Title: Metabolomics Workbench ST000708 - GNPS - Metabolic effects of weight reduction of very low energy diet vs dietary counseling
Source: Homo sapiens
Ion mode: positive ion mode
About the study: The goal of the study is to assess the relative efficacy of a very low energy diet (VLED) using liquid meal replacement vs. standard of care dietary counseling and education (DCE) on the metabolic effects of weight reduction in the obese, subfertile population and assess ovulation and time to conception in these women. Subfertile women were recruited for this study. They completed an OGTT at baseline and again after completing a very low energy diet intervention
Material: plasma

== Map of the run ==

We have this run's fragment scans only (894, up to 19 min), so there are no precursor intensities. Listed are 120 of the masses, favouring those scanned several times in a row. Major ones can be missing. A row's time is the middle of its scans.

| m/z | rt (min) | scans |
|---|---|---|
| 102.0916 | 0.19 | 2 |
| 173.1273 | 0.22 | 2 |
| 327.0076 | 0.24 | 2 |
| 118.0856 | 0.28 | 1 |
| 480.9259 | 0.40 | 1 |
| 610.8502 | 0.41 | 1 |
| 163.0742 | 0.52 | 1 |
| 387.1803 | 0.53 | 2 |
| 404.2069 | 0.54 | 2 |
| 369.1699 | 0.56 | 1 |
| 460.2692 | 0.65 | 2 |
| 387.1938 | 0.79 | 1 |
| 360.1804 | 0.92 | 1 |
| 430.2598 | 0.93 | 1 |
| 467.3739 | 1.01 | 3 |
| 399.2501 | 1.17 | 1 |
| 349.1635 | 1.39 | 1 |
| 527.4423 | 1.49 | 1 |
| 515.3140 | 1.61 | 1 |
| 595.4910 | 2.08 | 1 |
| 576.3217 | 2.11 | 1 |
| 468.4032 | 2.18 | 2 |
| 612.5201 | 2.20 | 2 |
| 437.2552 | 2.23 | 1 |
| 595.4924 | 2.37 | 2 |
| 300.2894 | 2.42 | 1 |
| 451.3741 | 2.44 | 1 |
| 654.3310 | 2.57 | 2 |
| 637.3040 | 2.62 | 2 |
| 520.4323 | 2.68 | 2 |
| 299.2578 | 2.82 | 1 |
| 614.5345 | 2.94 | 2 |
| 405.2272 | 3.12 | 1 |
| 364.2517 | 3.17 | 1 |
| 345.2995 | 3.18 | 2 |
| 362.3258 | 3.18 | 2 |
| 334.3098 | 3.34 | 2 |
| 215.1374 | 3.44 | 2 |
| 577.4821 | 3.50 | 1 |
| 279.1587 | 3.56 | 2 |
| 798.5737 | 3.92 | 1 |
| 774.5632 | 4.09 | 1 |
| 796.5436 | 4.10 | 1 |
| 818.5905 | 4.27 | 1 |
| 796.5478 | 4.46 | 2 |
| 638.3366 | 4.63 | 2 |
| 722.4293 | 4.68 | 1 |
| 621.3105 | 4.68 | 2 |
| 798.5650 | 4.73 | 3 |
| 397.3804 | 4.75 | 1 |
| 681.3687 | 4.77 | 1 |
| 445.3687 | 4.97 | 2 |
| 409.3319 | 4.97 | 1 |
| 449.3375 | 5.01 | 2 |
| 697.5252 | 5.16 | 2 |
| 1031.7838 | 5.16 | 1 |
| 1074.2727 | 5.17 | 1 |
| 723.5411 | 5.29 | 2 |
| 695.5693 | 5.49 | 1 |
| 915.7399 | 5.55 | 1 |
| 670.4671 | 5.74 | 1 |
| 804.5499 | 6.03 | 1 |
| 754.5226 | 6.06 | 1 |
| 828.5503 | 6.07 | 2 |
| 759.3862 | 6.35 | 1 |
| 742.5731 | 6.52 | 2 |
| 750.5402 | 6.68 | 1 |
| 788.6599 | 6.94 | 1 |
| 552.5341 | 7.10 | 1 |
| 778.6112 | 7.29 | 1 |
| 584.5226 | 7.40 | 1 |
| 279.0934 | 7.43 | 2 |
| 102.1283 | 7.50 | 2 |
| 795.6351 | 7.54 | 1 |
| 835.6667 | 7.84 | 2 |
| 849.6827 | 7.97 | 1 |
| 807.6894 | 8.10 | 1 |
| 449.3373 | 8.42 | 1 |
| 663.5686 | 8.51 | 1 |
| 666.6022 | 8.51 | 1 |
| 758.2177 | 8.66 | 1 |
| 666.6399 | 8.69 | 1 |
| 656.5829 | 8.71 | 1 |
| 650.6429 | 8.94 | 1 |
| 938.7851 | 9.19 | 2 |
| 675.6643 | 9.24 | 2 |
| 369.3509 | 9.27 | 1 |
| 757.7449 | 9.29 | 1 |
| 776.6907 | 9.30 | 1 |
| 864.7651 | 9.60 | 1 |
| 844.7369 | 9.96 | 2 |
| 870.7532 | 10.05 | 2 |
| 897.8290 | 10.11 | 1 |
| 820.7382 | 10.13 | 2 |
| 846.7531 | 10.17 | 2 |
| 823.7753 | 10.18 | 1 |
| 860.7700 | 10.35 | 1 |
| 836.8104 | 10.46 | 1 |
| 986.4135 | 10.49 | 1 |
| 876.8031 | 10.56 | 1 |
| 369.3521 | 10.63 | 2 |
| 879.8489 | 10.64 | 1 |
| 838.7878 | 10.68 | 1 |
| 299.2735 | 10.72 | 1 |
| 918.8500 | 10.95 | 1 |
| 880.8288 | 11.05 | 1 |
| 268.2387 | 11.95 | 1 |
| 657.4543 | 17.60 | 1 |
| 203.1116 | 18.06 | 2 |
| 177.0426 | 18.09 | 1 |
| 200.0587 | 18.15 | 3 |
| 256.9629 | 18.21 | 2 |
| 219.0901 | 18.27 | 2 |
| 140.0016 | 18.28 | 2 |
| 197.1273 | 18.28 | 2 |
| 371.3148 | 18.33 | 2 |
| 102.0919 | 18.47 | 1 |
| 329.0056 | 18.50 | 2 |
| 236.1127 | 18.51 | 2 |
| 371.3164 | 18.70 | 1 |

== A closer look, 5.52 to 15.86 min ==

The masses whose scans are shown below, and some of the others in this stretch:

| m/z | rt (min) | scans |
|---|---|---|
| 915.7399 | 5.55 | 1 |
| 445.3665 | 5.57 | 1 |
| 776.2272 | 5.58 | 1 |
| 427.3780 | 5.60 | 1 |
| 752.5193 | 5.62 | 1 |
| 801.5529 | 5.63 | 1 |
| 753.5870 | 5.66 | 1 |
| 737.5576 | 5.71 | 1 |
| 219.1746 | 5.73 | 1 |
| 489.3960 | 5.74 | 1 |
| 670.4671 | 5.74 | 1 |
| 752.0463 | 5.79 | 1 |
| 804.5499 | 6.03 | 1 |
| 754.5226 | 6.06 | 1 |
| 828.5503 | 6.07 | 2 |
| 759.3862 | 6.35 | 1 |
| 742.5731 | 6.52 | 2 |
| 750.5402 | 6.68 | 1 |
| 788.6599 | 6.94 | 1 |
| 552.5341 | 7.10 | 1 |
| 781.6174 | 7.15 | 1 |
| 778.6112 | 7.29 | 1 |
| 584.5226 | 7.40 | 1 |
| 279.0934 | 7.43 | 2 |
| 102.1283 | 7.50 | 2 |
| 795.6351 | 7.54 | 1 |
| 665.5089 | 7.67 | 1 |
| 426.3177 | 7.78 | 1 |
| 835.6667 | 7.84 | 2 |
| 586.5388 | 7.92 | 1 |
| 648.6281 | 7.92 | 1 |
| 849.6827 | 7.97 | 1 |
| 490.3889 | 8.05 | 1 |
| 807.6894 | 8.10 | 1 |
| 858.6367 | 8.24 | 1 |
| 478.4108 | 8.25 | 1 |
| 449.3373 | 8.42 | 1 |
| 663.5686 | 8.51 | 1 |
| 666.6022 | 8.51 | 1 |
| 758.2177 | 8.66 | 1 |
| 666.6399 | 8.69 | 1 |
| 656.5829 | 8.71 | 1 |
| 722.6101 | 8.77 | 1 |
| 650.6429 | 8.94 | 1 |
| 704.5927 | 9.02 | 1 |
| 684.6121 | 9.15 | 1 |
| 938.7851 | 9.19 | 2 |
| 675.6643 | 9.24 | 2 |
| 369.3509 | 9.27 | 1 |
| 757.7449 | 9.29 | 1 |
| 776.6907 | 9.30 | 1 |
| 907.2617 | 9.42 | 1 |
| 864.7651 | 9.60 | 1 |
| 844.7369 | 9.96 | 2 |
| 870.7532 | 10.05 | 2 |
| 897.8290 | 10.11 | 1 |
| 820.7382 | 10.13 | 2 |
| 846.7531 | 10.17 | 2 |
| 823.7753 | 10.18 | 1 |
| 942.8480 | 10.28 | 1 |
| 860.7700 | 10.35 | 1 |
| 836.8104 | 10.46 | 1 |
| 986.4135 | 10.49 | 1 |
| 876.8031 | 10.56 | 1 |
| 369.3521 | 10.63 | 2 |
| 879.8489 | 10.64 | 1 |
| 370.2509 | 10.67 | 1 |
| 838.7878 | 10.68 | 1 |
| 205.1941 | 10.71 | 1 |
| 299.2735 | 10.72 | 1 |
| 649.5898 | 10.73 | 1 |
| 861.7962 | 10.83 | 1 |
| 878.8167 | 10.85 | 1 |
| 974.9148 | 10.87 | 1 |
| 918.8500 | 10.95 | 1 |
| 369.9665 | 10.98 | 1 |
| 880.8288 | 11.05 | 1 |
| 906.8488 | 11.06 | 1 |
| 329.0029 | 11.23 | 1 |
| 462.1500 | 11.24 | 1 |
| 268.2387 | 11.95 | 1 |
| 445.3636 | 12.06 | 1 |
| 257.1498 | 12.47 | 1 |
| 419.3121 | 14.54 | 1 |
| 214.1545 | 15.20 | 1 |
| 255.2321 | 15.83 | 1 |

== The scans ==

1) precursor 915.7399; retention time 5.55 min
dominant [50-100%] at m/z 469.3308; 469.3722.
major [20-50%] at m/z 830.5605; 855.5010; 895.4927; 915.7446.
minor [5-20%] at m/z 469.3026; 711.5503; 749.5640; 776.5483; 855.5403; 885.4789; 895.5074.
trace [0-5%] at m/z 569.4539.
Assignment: Ion formula probably C58H100NaO6+.

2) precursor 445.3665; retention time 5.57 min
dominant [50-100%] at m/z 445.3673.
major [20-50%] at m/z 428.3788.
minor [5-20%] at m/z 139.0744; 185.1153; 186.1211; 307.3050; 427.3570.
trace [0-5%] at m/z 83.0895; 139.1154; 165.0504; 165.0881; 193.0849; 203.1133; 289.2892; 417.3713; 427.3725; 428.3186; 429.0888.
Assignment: Ion formula probably C29H49O3+. This scan alone may not settle the call.

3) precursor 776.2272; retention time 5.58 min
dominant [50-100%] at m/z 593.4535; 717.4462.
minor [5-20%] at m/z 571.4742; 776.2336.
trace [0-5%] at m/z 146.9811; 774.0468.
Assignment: Reads as siloxane background ion. This scan alone may not settle the call. Estimated probability 0.87.

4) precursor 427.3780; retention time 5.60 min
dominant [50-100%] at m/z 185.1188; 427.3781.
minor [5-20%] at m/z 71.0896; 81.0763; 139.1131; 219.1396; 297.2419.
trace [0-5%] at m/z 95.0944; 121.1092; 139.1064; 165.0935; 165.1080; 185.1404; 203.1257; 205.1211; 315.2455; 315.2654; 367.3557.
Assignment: Ion formula C26H51O4+; adduct and structure open. This scan alone may not settle the call.

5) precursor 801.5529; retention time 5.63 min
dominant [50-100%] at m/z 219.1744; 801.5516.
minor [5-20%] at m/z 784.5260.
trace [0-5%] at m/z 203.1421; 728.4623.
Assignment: [M+NH4]+ of C48H69N3O6; best candidate, uncertain: Irganox 3114, CC(C)(C)c1cc(Cn2c(=O)n(Cc3cc(C(C)(C)C)c(O)c(C(C)(C)C)c3)c(=O)n(Cc3cc(C(C)(C)C)c(O)c(C(C)(C)C)c3)c2=O)cc(C(C)(C)C)c1O. Estimated probability 0.65. Likely class: Benzene and substituted derivatives.
Possible structures for C48H69N3O6 [M+NH4]+ (probability): Irganox 3114, CC(C)(C)c1cc(Cn2c(=O)n(Cc3cc(C(C)(C)C)c(O)c(C(C)(C)C)c3)c(=O)n(Cc3cc(C(C)(C)C)c(O)c(C(C)(C)C)c3)c2=O)cc(C(C)(C)C)c1O: 65%; not listed: 35%
Annotated peaks: m/z 801.5516 C48H73N4O6+ (precursor); m/z 784.5260 C48H70N3O6+ (NH3 lost); m/z 219.1744 C15H23O+

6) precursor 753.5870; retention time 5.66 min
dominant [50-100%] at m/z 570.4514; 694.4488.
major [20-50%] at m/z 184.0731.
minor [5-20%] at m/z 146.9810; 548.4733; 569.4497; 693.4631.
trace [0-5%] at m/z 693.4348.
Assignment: Ion formula probably C43H82N2O6P+. Estimated probability 0.82.
Annotated peaks: m/z 184.0731 C5H15NO4P+

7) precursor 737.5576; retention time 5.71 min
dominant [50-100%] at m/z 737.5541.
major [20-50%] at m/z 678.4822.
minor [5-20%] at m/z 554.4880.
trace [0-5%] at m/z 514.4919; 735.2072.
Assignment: Likely formula C40H79N2O6P ([M+Na]+, ion C40H79N2NaO6P+). Estimated probability 0.98.
Annotated peaks: m/z 737.5541 C40H79N2NaO6P+ (precursor); m/z 678.4822 C37H70NNaO6P+ (C3H9N lost)

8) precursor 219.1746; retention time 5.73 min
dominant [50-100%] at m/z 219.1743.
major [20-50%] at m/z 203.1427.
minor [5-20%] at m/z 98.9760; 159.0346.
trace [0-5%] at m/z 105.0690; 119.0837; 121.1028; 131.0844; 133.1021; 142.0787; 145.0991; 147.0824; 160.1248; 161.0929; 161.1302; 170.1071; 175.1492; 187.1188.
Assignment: Ion formula C15H23O+; adduct and structure open. This scan alone may not settle the call. Estimated probability 0.98.
Annotated peaks: m/z 219.1743 C15H23O+ (precursor); m/z 203.1427 C14H19O+ (CH4 lost); m/z 175.1492 C13H19+ (C2H4O lost); m/z 133.1021 C10H13+ (C5H10O lost); m/z 131.0844 C10H11+ (C5H12O lost); m/z 105.0690 C8H9+ (C7H14O lost)

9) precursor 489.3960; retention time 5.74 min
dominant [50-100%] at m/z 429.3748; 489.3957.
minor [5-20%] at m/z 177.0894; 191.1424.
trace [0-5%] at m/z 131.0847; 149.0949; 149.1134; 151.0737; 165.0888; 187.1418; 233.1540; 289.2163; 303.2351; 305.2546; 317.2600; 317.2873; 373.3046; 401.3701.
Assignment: Ion formula probably C31H53O4+. This scan alone may not settle the call. Estimated probability 0.84.
Annotated peaks: m/z 489.3957 C31H53O4+ (precursor); m/z 429.3748 C29H49O2+ (C2H4O2 lost); m/z 233.1540 C15H21O2+; m/z 191.1424 C13H19O+; m/z 131.0847 C10H11+

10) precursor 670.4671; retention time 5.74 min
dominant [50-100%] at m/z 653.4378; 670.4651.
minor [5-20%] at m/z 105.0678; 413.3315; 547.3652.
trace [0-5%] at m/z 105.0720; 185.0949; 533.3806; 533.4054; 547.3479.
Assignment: [M+NH4]+ of C40H60O7; a weak lead is CCCCCCCCCCCCCCCCCC(=O)OCC(O)C1OC(c2ccc(C)cc2)OC2COC(c3ccc(C)cc3)OC21 or something close to it. Estimated probability 0.59.
Annotated peaks: m/z 670.4651 C40H64NO7+ (precursor); m/z 653.4378 C40H61O7+ (NH3 lost); m/z 547.3652 C32H51O7+ (C8H13N lost); m/z 533.3806 C32H53O6+ (C8H11NO lost); m/z 413.3315 C27H43NO2+•

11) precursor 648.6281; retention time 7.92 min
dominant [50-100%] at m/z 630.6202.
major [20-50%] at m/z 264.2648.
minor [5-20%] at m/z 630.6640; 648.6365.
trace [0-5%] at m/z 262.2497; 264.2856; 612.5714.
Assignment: Probably Cer 42:2;O2, C42H81NO3, as [M+H]+. Estimated probability 0.81.
Annotated peaks: m/z 648.6365 C42H82NO3+ (precursor); m/z 630.6202 C42H80NO2+ (H2O lost)

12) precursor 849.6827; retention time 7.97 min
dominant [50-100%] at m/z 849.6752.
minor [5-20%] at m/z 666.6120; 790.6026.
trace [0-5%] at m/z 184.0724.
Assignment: Ion formula C48H95N2NaO6P+; adduct and structure open.

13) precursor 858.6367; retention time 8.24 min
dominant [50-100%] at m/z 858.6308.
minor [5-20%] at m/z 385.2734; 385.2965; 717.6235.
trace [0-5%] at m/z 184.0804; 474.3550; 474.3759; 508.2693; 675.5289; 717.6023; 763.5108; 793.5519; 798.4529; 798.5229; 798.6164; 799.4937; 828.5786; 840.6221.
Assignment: Tentatively the lipid PE O-46:8 (C51H88NO7P, [M+H]+).

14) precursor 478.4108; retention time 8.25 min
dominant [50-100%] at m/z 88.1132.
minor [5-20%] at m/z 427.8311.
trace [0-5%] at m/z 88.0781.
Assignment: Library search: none. Formula candidates: C26H56NO6+, score 0.42. Fragments with one fitting formula: 88.1132 C5H14N+.

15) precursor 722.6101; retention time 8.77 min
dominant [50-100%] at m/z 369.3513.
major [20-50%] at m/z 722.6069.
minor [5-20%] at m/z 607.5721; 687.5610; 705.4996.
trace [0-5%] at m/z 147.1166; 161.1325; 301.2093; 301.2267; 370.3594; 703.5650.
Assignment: Probably CE 20:4;O2, C47H76O4, as [M+NH4]+. Estimated probability 0.87.
Annotated peaks: m/z 722.6069 C47H80NO4+ (precursor); m/z 369.3513 C27H45+

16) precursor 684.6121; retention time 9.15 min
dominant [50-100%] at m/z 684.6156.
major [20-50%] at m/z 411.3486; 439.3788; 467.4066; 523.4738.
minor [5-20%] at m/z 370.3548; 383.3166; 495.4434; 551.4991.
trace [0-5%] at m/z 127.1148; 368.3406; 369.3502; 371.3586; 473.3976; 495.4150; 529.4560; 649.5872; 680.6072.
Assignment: Lipid: TG 38:0 (C41H78O6, [M+NH4]+).
Annotated peaks: m/z 684.6156 C41H82NO6+ (precursor); m/z 523.4738 C33H63O4+ (C8H19NO2 lost); m/z 495.4434 C31H59O4+ (C10H23NO2 lost); m/z 467.4066 C29H55O4+; m/z 439.3788 C27H51O4+; m/z 411.3486 C25H47O4+; m/z 383.3166 C23H43O4+; m/z 369.3502 C27H45+

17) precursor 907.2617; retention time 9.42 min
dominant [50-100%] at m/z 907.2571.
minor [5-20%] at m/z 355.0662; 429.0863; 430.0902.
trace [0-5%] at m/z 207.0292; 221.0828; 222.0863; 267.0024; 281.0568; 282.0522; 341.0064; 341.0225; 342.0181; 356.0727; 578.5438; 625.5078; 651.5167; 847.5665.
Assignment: Reads as siloxane background ion. Estimated probability 0.95.

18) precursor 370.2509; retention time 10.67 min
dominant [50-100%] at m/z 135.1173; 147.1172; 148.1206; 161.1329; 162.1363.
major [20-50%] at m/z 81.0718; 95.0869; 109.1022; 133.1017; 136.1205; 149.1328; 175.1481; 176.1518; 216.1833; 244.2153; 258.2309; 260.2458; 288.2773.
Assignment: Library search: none. Formula candidates: C19H36N3O2S+, score 0.09. Fragments with one fitting formula: 161.1329 C12H17+, 149.1328 C11H17+, 147.1172 C11H15+, 135.1173 C10H15+, 133.1017 C10H13+, 109.1022 C8H13+.

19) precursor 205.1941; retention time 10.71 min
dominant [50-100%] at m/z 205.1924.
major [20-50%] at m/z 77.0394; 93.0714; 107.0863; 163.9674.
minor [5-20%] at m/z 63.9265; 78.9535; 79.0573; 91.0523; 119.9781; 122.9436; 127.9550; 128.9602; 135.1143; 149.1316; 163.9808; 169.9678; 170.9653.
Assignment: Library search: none. Formula: undetermined. Losses from the precursor: C4H8 to 149.1316. Fragments with one fitting formula: 107.0863 C8H11+, 77.0394 C6H5+.

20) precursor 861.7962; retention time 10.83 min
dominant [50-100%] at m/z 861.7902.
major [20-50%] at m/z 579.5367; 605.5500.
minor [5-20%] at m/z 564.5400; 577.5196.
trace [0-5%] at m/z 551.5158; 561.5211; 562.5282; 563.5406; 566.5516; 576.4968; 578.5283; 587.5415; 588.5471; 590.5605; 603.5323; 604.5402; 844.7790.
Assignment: Ion formula probably C55H105O6+. Another ion of the same compound would help confirm this. Estimated probability 0.58.
Annotated peaks: m/z 861.7902 C55H105O6+ (precursor); m/z 605.5500 C39H73O4+; m/z 604.5402 C39H72O4+•; m/z 603.5323 C39H71O4+; m/z 588.5471 C39H72O3+•; m/z 587.5415 C39H71O3+; m/z 579.5367 C37H71O4+; m/z 577.5196 C37H69O4+; m/z 563.5406 C37H71O3+; m/z 561.5211 C37H69O3+

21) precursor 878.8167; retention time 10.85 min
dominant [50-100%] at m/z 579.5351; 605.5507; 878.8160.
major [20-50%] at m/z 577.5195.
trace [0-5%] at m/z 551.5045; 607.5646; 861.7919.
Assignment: Level 3: TG 52:1 | C55H104O6 | [M+NH4]+.
Annotated peaks: m/z 878.8160 C55H108NO6+ (precursor); m/z 605.5507 C39H73O4+; m/z 579.5351 C37H71O4+; m/z 577.5195 C37H69O4+

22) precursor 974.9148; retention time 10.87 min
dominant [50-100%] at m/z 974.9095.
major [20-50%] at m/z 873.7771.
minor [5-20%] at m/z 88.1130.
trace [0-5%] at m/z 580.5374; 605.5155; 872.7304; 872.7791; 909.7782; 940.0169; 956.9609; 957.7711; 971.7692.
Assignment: Ion formula probably C62H120NO6+. This scan alone may not settle the call.

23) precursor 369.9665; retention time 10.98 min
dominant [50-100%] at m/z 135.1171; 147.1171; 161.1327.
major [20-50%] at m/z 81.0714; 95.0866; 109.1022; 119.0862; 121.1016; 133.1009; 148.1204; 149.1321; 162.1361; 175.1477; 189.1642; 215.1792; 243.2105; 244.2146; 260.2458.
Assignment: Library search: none. Formula: undetermined. Fragments with one fitting formula: 161.1327 C12H17+, 149.1321 C11H17+, 147.1171 C11H15+, 135.1171 C10H15+, 133.1009 C10H13+, 121.1016 C9H13+, 119.0862 C9H11+, 109.1022 C8H13+, 95.0866 C7H11+.

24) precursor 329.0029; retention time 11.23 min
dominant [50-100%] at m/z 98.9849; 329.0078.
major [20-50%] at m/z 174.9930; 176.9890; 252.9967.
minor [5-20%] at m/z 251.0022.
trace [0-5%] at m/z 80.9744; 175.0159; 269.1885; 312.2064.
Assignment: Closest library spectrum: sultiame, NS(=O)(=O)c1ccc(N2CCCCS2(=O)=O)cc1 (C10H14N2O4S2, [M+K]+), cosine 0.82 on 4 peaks; too weak to name it. Formula: undetermined.

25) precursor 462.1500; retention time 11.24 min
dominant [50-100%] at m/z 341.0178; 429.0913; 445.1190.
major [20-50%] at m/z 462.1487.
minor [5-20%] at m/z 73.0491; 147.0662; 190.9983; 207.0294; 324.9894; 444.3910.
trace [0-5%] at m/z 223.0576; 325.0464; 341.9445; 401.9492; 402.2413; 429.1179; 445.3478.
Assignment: Reads as siloxane background ion. Estimated probability 0.95.

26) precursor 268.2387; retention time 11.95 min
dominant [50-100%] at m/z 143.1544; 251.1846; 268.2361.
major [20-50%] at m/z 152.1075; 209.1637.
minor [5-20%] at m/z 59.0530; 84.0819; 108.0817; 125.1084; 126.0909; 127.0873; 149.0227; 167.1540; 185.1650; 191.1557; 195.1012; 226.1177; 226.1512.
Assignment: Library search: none. Formula: undetermined. Fragments with one fitting formula: 167.1540 C10H19N2+, 152.1075 C9H14NO+, 143.1544 C8H19N2+, 127.0873 C6H11N2O+, 125.1084 C7H13N2+, 108.0817 C7H10N+.

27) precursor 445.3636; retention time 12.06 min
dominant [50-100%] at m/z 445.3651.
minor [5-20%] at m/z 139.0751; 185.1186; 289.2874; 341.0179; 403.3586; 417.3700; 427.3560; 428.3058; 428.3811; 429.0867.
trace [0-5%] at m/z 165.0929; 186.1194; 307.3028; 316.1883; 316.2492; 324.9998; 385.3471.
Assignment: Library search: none. Formula: undetermined. Losses from the precursor: CO to 417.3700.

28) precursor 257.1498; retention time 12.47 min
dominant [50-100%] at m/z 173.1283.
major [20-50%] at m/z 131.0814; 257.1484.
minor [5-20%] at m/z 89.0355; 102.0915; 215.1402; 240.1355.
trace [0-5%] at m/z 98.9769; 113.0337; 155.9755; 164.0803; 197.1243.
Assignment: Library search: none. Formula candidates: C12H21N2O4+, score 0.61. If right, neutral C12H20N2O4, [M+H]+. Under C12H21N2O4+: peaks explained: 215.1402 C10H19N2O3+, 173.1283 C8H17N2O2+, 131.0814 C5H11N2O2+, 102.0915 C5H12NO+, 89.0355 C2H5N2O2+. Losses from the precursor: C2H2O to 215.1402.

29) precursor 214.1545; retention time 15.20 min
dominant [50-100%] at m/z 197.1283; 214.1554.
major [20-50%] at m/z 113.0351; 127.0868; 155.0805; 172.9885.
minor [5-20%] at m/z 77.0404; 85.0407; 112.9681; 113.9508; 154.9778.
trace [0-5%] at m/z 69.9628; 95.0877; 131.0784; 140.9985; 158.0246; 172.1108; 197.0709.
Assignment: Ion formula probably C10H20N3O2+. Estimated probability 0.74.
Annotated peaks: m/z 214.1554 C10H20N3O2+ (precursor); m/z 197.1283 C10H17N2O2+ (NH3 lost); m/z 155.0805 C7H11N2O2+ (C3H9N lost); m/z 127.0868 C6H11N2O+ (C4H9NO lost); m/z 113.0351 C4H5N2O2+ (C6H15N lost); m/z 85.0407 C3H5N2O+ (C7H15NO lost)

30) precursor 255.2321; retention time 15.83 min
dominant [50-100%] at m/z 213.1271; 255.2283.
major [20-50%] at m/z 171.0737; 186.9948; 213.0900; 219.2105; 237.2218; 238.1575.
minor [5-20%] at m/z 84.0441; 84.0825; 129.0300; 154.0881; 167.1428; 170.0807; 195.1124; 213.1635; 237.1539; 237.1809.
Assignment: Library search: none. Formula: undetermined. Losses from the precursor: H2O to 237.2218, 2 H2O to 219.2105.

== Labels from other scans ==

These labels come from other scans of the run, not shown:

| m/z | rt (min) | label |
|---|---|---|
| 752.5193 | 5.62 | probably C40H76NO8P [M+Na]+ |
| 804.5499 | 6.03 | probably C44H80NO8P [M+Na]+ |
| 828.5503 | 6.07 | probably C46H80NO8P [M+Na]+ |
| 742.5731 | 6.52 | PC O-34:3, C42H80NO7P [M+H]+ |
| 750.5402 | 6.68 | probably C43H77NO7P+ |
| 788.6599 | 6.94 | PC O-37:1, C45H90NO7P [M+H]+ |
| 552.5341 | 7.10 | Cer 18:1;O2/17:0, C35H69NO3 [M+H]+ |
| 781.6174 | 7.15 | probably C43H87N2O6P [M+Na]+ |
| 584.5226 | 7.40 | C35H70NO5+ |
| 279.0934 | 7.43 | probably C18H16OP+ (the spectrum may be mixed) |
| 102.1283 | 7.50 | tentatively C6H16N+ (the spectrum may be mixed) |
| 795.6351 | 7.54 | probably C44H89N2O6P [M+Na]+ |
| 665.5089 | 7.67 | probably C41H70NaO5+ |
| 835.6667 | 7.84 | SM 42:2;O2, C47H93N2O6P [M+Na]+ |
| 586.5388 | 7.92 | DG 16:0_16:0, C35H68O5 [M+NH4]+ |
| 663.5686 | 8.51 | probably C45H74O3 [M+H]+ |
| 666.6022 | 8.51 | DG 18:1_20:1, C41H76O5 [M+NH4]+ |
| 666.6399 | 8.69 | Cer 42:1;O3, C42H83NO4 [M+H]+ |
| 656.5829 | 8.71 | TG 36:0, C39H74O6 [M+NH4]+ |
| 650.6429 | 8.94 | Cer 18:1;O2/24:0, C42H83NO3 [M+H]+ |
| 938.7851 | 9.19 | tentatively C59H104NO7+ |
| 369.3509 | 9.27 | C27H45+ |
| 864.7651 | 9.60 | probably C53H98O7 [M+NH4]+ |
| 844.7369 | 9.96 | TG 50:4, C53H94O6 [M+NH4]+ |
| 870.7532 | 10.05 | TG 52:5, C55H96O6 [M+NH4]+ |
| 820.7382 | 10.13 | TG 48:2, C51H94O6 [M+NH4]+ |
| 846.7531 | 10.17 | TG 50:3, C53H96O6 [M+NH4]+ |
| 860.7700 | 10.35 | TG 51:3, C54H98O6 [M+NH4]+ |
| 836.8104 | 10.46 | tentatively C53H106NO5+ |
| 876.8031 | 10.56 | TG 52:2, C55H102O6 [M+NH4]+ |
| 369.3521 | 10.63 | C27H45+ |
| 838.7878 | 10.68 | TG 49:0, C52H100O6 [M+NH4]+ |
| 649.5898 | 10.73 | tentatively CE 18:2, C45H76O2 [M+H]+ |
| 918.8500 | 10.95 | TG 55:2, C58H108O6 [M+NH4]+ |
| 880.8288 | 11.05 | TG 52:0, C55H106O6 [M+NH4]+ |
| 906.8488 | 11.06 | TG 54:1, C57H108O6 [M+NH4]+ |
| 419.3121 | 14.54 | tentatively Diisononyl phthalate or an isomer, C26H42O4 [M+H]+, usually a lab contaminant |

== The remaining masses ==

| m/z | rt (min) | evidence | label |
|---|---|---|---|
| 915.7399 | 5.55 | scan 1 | tentatively C58H100NaO6+ |
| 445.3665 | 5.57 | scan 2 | tentatively C29H49O3+ |
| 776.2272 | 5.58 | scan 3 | probably a siloxane background ion |
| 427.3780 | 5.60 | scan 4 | probably C26H51O4+ |
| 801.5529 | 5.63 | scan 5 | tentatively Irganox 3114, C48H69N3O6 [M+NH4]+, usually a lab contaminant |
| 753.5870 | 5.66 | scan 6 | tentatively C43H82N2O6P+ |
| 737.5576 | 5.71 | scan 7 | probably C40H79N2O6P [M+Na]+ |
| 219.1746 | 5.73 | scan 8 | probably C15H23O+ |
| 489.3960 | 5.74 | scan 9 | tentatively C31H53O4+ |
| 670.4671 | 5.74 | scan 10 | tentatively CCCCCCCCCCCCCCCCCC(=O)OCC(O)C1OC(c2ccc(C)cc2)OC2COC(c3ccc(C)cc3)OC21 or an isomer, C40H60O7 [M+NH4]+, usually a lab contaminant |
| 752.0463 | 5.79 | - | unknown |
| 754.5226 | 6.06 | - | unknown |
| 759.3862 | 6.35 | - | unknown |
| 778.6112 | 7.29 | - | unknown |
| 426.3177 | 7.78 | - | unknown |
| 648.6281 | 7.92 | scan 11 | likely Cer 42:2;O2, C42H81NO3 [M+H]+ |
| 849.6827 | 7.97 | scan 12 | probably C48H95N2NaO6P+ |
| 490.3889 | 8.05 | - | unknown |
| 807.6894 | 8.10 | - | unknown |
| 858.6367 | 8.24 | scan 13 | tentatively PE O-46:8, C51H88NO7P [M+H]+ |
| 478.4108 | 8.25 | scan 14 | unknown |
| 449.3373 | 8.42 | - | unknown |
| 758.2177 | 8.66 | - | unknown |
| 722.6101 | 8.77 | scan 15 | likely CE 20:4;O2, C47H76O4 [M+NH4]+ |
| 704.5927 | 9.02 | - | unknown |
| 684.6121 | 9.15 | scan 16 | TG 38:0, C41H78O6 [M+NH4]+ |
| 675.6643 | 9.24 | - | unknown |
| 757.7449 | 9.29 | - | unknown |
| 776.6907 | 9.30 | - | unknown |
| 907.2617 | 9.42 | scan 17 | probably a siloxane background ion |
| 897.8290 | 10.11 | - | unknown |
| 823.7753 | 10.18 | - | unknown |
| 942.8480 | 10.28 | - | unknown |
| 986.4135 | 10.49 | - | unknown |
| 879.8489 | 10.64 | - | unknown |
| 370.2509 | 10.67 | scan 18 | unknown |
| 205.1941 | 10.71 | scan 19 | unknown |
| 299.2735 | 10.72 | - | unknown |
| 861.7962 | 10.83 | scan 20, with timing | probably [M+H]+ of the molecule that gives 878.8167 (TG 52:1) |
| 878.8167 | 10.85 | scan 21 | TG 52:1, C55H104O6 [M+NH4]+ |
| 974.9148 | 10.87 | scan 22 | tentatively C62H120NO6+ |
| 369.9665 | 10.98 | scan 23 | unknown |
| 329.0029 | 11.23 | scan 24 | unknown |
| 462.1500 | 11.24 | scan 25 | probably a siloxane background ion |
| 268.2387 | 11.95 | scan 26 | unknown |
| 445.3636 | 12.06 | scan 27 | unknown |
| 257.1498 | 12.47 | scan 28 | unknown |
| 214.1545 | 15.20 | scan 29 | tentatively C10H20N3O2+ |
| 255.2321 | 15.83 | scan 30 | unknown |

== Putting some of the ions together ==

- At 10.85 min, 2 masses probably come from one molecule, TG 52:1 (C55H104O6): 878.8167 [M+NH4]+ and 861.7962 [M+H]+.